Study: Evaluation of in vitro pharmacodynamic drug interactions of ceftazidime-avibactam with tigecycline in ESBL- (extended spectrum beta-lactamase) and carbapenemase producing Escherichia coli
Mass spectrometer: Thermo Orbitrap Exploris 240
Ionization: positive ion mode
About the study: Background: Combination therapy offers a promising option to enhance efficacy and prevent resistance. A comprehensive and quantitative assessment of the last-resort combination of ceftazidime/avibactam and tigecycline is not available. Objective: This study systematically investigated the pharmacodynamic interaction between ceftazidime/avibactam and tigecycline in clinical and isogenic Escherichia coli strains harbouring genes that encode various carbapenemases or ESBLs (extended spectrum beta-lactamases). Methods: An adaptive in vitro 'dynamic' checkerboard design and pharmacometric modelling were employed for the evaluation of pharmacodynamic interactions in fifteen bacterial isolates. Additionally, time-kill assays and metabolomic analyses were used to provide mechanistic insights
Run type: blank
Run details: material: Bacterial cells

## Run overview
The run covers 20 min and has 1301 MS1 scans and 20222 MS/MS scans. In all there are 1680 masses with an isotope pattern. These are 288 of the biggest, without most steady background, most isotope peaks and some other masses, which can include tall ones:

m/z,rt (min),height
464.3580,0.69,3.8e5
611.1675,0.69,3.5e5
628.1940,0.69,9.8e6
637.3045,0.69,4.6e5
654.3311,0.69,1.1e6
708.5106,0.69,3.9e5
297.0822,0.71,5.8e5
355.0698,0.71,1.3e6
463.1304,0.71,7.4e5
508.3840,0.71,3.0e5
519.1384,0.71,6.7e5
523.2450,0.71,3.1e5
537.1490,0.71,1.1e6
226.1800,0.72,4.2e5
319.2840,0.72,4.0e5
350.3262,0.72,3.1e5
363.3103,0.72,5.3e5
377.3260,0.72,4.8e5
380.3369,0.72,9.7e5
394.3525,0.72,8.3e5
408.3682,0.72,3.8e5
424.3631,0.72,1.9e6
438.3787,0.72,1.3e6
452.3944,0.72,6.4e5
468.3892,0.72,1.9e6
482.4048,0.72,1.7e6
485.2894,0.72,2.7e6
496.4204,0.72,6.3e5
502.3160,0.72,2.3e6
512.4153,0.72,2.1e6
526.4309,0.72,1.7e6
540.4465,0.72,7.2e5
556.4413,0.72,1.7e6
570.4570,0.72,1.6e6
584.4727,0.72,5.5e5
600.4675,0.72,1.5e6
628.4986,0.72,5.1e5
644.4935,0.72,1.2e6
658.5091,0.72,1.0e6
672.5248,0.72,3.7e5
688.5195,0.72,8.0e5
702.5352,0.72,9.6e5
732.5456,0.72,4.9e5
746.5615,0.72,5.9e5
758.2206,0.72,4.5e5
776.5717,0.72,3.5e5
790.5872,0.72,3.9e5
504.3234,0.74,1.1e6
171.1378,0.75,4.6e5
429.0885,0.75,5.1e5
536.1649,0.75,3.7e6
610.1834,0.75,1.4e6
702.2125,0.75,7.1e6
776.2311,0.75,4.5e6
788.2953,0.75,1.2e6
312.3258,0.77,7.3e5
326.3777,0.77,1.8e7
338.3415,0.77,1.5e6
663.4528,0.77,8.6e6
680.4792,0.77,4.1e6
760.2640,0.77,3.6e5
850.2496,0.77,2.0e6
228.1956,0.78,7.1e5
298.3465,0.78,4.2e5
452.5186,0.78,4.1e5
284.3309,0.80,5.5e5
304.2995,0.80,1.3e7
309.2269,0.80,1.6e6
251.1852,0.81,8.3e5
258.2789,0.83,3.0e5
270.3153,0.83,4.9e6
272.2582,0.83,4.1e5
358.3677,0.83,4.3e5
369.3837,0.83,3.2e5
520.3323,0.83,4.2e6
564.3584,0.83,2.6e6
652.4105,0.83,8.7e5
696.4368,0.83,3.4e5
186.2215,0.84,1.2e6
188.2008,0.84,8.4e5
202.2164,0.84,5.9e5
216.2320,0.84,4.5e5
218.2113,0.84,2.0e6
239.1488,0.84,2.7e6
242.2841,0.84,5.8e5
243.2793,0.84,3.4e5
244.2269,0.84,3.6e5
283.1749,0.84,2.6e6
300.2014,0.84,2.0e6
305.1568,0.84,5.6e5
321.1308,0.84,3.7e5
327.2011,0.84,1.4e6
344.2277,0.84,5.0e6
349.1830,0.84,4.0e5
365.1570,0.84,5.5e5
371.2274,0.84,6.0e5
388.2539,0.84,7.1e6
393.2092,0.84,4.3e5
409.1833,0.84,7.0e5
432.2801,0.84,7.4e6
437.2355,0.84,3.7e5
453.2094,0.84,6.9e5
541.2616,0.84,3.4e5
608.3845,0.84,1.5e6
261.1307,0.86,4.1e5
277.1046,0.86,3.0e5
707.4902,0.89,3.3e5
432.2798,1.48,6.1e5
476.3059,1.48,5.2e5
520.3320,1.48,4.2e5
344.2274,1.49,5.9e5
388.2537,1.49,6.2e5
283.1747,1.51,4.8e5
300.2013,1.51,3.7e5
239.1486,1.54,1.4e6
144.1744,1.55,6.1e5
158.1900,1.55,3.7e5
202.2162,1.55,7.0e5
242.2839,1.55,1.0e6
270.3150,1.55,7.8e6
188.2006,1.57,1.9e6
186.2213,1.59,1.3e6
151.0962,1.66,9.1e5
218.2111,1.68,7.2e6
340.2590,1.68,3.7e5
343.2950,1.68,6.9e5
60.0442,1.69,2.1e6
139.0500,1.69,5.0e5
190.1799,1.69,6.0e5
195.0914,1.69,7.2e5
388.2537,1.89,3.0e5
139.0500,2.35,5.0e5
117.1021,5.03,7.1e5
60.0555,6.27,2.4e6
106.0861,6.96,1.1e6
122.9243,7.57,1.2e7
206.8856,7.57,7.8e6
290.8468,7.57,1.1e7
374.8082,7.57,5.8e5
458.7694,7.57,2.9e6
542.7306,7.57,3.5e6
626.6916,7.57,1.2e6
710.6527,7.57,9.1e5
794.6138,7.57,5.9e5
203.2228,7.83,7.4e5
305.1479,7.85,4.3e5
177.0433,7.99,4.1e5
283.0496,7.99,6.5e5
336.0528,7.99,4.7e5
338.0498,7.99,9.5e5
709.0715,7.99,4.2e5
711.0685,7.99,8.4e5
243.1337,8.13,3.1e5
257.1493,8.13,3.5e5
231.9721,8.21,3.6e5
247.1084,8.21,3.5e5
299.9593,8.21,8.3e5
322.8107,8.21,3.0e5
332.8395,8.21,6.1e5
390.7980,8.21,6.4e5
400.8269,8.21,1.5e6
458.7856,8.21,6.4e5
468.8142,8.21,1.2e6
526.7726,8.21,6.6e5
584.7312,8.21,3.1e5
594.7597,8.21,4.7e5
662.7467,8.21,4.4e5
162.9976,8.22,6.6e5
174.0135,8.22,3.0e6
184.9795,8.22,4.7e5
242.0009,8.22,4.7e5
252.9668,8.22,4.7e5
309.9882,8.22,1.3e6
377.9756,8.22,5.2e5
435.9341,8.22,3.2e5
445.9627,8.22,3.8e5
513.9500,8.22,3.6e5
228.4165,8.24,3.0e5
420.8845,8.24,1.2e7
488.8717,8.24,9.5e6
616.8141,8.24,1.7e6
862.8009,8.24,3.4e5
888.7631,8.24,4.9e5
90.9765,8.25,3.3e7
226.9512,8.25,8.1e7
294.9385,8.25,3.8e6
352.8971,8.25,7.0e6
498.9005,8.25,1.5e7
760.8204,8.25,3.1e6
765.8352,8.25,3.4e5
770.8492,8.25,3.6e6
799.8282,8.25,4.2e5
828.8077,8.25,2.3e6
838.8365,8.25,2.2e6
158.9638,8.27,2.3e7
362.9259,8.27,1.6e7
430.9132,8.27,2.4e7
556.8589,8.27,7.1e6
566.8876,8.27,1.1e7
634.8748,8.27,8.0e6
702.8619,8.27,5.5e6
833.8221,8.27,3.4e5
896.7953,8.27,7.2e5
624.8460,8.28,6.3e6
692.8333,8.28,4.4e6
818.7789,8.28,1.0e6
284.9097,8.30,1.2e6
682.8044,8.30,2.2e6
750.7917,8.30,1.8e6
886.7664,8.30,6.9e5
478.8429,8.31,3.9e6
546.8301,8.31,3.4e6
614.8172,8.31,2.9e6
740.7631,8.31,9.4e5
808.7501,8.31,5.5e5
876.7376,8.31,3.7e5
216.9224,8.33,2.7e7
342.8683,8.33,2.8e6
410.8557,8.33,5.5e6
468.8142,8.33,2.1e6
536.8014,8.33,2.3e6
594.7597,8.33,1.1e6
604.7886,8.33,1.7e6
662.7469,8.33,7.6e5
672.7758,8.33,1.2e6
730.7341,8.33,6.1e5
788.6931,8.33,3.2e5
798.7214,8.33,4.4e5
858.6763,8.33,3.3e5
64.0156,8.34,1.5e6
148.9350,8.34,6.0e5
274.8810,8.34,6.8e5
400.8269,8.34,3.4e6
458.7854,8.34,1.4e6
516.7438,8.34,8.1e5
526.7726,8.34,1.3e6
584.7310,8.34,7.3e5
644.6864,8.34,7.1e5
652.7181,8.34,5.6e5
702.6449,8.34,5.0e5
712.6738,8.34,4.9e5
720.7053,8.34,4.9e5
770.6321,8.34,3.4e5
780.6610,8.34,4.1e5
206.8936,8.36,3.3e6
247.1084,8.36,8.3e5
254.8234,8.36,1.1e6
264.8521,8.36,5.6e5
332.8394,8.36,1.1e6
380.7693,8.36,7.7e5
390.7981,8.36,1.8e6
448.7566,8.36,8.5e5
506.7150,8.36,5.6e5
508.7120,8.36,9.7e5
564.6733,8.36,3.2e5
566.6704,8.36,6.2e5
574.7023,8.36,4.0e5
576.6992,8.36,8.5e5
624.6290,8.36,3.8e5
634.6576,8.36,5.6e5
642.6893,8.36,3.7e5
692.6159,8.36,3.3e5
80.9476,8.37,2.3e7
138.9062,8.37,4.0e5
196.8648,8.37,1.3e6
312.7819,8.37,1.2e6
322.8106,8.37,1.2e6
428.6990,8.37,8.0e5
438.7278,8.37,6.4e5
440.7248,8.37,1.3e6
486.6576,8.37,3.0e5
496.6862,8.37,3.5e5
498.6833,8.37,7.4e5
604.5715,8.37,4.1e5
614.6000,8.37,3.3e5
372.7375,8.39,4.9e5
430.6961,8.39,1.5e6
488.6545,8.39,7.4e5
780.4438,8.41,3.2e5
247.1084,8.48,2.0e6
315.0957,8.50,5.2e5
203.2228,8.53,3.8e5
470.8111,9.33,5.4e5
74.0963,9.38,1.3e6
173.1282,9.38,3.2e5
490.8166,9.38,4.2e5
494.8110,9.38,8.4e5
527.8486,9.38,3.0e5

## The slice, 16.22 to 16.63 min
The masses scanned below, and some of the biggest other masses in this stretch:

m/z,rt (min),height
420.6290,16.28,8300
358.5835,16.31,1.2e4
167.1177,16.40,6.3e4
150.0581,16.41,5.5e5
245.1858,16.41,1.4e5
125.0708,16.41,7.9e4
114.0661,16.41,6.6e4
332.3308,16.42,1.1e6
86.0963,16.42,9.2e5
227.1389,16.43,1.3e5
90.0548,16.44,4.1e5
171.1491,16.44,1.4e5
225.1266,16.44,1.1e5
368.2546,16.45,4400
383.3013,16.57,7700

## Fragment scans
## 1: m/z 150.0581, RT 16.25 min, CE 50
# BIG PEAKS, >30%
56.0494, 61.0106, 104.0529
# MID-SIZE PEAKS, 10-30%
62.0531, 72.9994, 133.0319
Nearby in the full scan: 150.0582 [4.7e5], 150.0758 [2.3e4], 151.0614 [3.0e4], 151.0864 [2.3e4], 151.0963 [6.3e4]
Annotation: Likely Methionine, CSCCC(N)C(=O)O (C5H11NO2S, [M+H]+). (p = 0.89). Likely class: Carboxylic acids and derivatives.
Chance of each structure for C5H11NO2S [M+H]+:
  Methionine, CSCCC(N)C(=O)O 0.89
  not listed 0.11
Peak assignments:
  56.0494: C3H6N+
  61.0106: C2H5S+
  104.0529: C4H10NS+
  133.0319: C5H9O2S+

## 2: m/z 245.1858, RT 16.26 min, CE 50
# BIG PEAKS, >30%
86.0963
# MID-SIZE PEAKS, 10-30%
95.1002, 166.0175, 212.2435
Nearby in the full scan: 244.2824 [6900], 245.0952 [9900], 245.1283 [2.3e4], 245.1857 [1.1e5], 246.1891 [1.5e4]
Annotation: Ion formula probably C12H25N2O3+. (p = 0.83).
Peak assignments:
  86.0963: C5H12N+

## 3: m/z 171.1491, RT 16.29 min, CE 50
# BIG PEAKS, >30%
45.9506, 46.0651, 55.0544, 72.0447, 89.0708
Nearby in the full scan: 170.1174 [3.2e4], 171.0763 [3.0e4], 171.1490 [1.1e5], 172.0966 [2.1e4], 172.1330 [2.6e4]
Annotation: Likely formula C9H18N2O ([M+H]+, ion C9H19N2O+). (p = 0.89).
Peak assignments:
  46.0651: C2H8N+
  55.0544: C4H7+
  72.0447: C3H6NO+
  89.0708: C3H9N2O+

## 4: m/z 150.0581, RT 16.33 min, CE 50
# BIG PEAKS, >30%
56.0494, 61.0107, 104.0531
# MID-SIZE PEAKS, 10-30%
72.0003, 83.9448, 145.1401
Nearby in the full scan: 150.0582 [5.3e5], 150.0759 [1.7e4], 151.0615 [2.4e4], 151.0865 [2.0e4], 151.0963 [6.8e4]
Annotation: Tentatively Methionine, CSCCC(N)C(=O)O or a related isomer (C5H11NO2S, [M+H]+). (p = 0.68). Likely class: Carboxylic acids and derivatives.
Chance of each structure for C5H11NO2S [M+H]+:
  Methionine, CSCCC(N)C(=O)O 0.43
  not listed 0.57
Peak assignments:
  56.0494: C3H6N+
  61.0107: C2H5S+
  104.0531: C4H10NS+

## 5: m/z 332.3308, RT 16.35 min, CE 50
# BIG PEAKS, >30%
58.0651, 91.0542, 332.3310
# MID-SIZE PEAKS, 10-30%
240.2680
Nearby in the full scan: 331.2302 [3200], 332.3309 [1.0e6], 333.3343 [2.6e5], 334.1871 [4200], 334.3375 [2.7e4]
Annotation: The ion is C23H42N+. (p = 1.00).
Peak assignments:
  58.0651: C3H8N+
  91.0542: C7H7+
  240.2680: C16H34N+
  332.3310: C23H42N+ precursor

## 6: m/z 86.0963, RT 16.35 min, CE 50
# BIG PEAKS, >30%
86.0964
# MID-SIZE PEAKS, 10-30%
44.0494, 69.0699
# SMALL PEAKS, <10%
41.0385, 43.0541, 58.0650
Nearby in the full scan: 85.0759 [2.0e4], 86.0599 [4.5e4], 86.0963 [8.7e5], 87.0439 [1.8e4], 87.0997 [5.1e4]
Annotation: The ion is C5H12N+. (p = 1.00).
Peak assignments:
  41.0385: C3H5+
  43.0541: C3H7+
  44.0494: C2H6N+
  58.0650: C3H8N+
  69.0699: C5H9+
  86.0964: C5H12N+ precursor

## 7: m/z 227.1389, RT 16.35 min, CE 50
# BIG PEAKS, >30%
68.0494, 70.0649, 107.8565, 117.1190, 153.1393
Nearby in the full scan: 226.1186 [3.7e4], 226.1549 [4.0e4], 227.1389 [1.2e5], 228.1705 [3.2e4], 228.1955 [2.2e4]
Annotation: Likely formula C11H18N2O3 ([M+H]+, ion C11H19N2O3+). This scan alone may not settle the call. (p = 0.89).
Peak assignments:
  68.0494: C4H6N+
  70.0649: C4H8N+
  153.1393: C9H17N2+

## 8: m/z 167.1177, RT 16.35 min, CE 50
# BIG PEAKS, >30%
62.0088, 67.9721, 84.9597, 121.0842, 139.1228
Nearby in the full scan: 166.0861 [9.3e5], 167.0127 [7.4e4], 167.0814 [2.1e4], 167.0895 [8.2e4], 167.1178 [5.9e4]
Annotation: The ion is C9H15N2O+. Possibly formed in the source. Some main peaks are unassigned, so the spectrum may be mixed. The spectrum may be mixed.

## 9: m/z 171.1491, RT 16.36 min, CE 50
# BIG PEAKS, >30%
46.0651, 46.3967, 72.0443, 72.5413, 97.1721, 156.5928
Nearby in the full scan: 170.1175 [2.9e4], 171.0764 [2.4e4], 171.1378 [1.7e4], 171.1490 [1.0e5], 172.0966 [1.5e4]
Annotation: The ion is C9H19N2O+. This scan alone may not settle the call. Some main peaks are unassigned, so the spectrum may be mixed.

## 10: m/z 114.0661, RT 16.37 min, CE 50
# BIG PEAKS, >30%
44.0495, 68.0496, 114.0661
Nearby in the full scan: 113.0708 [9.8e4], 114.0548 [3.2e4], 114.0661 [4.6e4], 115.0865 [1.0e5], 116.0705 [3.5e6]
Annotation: Likely formula C4H7N3O ([M+H]+, ion C4H8N3O+). (p = 0.87) The spectrum may be mixed.
Chance of each structure for C4H7N3O [M+H]+:
  Creatinine, CN1CC(=O)NC1=N 0.39
  not listed 0.61
Peak assignments:
  44.0495: C2H6N+
  114.0661: C4H8N3O+ precursor

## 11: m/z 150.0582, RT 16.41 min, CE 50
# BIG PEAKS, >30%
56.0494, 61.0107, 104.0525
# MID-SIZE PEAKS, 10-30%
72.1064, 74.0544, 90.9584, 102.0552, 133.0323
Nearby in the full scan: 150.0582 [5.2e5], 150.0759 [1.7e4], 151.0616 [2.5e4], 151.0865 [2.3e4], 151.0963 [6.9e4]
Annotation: Putatively Methionine (C5H11NO2S, [M+H]+): CSCCC(N)C(=O)O.
Peak assignments:
  56.0494: C3H6N+
  61.0107: C2H5S+
  102.0552: C4H8NO2+
  104.0525: C4H10NS+
  133.0323: C5H9O2S+

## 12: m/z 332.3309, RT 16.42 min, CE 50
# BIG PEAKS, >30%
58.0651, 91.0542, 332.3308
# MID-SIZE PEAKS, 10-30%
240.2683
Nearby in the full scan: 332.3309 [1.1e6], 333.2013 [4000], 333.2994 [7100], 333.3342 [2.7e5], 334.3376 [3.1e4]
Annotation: The ion is C23H42N+. (p = 1.00).
Peak assignments:
  58.0651: C3H8N+
  91.0542: C7H7+
  240.2683: C16H34N+
  332.3308: C23H42N+ precursor

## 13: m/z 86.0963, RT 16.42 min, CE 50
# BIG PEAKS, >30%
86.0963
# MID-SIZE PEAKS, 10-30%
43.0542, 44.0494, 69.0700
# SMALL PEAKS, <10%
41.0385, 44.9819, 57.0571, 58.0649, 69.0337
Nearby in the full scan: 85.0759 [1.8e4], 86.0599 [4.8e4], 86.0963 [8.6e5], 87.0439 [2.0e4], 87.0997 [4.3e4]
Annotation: The ion is C5H12N+. Possibly formed in the source. (p = 1.00).
Peak assignments:
  41.0385: C3H5+
  43.0542: C3H7+
  44.0494: C2H6N+
  58.0649: C3H8N+
  69.0700: C5H9+
  86.0963: C5H12N+ precursor

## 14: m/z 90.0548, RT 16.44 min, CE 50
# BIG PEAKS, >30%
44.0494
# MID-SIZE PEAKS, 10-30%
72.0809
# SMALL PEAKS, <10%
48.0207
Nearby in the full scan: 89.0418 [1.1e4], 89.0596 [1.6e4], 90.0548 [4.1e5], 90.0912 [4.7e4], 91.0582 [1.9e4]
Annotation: The ion is C3H8NO2+. (p = 1.00).
Chance of each structure for C3H7NO2 [M+H]+:
  Alanine, CC(N)C(=O)O 0.26
  beta-Alanine, NCCC(=O)O 0.04
  Sarcosine, CNCC(=O)O 0.04
  not listed 0.66
Peak assignments:
  44.0494: C2H6N+

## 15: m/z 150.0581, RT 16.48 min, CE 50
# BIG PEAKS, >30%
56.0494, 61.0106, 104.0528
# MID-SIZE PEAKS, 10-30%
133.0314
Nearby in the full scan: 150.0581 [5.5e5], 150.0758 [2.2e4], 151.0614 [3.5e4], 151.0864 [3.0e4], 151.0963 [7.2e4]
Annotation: Methionine, CSCCC(N)C(=O)O; C5H11NO2S, [M+H]+. No standard was run. (p = 0.90). Likely class: Carboxylic acids and derivatives.
Chance of each structure for C5H11NO2S [M+H]+:
  Methionine, CSCCC(N)C(=O)O 0.90
  not listed 0.10
Peak assignments:
  56.0494: C3H6N+
  61.0106: C2H5S+
  104.0528: C4H10NS+
  133.0314: C5H9O2S+

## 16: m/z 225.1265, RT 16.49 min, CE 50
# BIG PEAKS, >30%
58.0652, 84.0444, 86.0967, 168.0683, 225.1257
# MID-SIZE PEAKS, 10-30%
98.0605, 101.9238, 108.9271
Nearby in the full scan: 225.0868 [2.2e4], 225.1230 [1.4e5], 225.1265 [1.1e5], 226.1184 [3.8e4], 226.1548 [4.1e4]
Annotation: The ion is C8H21N2O3S+. (p = 1.00). Likely class: Organic sulfonic acids and derivatives.
Peak assignments:
  58.0652: C3H8N+
  84.0444: C4H6NO+
  86.0967: C5H12N+
  98.0605: C5H8NO+
  168.0683: C5H14NO3S+
  225.1257: C8H21N2O3S+ precursor

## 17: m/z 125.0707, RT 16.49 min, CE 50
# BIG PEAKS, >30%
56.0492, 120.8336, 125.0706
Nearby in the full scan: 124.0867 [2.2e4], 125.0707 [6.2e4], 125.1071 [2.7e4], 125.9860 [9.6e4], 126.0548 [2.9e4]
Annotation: The ion is C6H9N2O+. Another ion of the same compound would help confirm this. (p = 0.98).
Peak assignments:
  56.0492: C3H6N+
  125.0706: C6H9N2O+ precursor

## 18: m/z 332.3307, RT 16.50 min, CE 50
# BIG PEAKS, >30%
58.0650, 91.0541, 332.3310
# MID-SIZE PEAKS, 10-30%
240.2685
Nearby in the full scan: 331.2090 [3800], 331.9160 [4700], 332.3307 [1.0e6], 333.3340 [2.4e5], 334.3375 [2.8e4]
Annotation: [M]+ of C23H42N: Benzyl-dimethyl-tetradecylammonium, CCCCCCCCCCCCCC[N+](C)(C)Cc1ccccc1, or an isomer much like it. (p = 0.97).
Peak assignments:
  58.0650: C3H8N+
  91.0541: C7H7+
  240.2685: C16H34N+
  332.3310: C23H42N+ precursor

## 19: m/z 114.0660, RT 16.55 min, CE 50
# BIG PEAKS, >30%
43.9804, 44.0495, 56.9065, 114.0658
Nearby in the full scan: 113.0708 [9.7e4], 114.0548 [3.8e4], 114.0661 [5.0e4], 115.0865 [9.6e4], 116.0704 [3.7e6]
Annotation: Likely formula C4H7N3O ([M+H]+, ion C4H8N3O+). (p = 0.73) The spectrum may be mixed.
Chance of each structure for C4H7N3O [M+H]+:
  Creatinine, CN1CC(=O)NC1=N 0.26
  not listed 0.74
Peak assignments:
  44.0495: C2H6N+
  114.0658: C4H8N3O+ precursor

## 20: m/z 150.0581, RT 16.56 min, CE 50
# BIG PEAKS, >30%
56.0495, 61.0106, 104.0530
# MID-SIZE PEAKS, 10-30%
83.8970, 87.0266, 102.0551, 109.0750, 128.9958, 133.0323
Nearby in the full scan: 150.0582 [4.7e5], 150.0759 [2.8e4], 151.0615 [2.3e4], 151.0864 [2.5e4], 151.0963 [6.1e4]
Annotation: [M+H]+ of Methionine (C5H11NO2S); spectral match. C(CC(N)C(=O)O)SC No standard was run, so an isomer is possible.
Peak assignments:
  56.0495: C3H6N+
  61.0106: C2H5S+
  87.0266: C4H7S+
  102.0551: C4H8NO2+
  104.0530: C4H10NS+
  133.0323: C5H9O2S+

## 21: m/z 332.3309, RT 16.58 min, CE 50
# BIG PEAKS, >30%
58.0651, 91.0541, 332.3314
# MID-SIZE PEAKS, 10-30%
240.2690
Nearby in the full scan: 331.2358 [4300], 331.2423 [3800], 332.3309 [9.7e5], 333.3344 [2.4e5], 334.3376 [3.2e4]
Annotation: [M]+ of C23H42N: Benzyl-dimethyl-tetradecylammonium, CCCCCCCCCCCCCC[N+](C)(C)Cc1ccccc1, or an isomer much like it. (p = 0.97).
Peak assignments:
  58.0651: C3H8N+
  91.0541: C7H7+
  240.2690: C16H34N+
  332.3314: C23H42N+ precursor

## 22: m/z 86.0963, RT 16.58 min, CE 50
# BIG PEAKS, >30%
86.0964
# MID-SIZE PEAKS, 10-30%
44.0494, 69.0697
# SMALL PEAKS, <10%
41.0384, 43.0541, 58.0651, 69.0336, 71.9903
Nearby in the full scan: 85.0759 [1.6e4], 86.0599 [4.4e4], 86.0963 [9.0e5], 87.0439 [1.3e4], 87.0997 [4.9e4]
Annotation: The ion is C5H12N+. Possibly formed in the source. (p = 1.00).
Peak assignments:
  41.0384: C3H5+
  43.0541: C3H7+
  44.0494: C2H6N+
  58.0651: C3H8N+
  69.0697: C5H9+
  86.0964: C5H12N+ precursor

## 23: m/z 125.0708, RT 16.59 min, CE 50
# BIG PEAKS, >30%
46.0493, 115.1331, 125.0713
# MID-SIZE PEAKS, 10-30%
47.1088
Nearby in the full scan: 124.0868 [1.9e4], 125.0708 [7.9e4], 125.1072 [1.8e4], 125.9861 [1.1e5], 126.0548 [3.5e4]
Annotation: Ion formula probably C6H9N2O+. This scan alone may not settle the call.

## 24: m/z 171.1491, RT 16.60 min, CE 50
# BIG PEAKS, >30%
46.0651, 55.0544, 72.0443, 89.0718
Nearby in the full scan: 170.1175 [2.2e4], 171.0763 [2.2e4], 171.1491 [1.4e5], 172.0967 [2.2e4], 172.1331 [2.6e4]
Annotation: [M+H]+ of C9H18N2O: 3-Cyclohexyl-1,1-dimethylurea, CN(C)C(=O)NC1CCCCC1, or an isomer much like it. (p = 0.95).
Chance of each structure for C9H18N2O [M+H]+:
  3-Cyclohexyl-1,1-dimethylurea, CN(C)C(=O)NC1CCCCC1 0.46
  not listed 0.54
Peak assignments:
  46.0651: C2H8N+
  55.0544: C4H7+
  72.0443: C3H6NO+
  89.0718: C3H9N2O+

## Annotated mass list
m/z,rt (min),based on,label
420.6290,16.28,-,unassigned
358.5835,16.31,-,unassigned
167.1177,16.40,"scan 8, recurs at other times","probably C9H15N2O+ (the spectrum may be mixed) (perhaps background, or a peak's tail)"
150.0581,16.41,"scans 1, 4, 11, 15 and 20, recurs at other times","likely Methionine, C5H11NO2S [M+H]+ (perhaps background, or a peak's tail)"
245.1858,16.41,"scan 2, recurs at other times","tentatively C12H25N2O3+ (perhaps background, or a peak's tail)"
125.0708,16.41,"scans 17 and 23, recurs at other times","probably C6H9N2O+ (perhaps background, or a peak's tail)"
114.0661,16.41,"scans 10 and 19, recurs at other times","probably C4H7N3O [M+H]+ (the spectrum may be mixed) (perhaps background, or a peak's tail)"
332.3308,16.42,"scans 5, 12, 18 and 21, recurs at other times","Benzyl-dimethyl-tetradecylammonium or an isomer, C23H42N [M]+, usually a lab contaminant (perhaps background, or a peak's tail)"
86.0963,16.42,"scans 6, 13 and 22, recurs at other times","C5H12N+ (perhaps background, or a peak's tail)"
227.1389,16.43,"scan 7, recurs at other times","probably C11H18N2O3 [M+H]+ (perhaps background, or a peak's tail)"
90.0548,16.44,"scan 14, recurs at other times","C3H8NO2+ (perhaps background, or a peak's tail)"
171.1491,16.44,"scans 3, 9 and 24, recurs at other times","3-Cyclohexyl-1,1-dimethylurea or an isomer, C9H18N2O [M+H]+ (perhaps background, or a peak's tail)"
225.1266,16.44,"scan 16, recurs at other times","C8H21N2O3S+ (perhaps background, or a peak's tail)"
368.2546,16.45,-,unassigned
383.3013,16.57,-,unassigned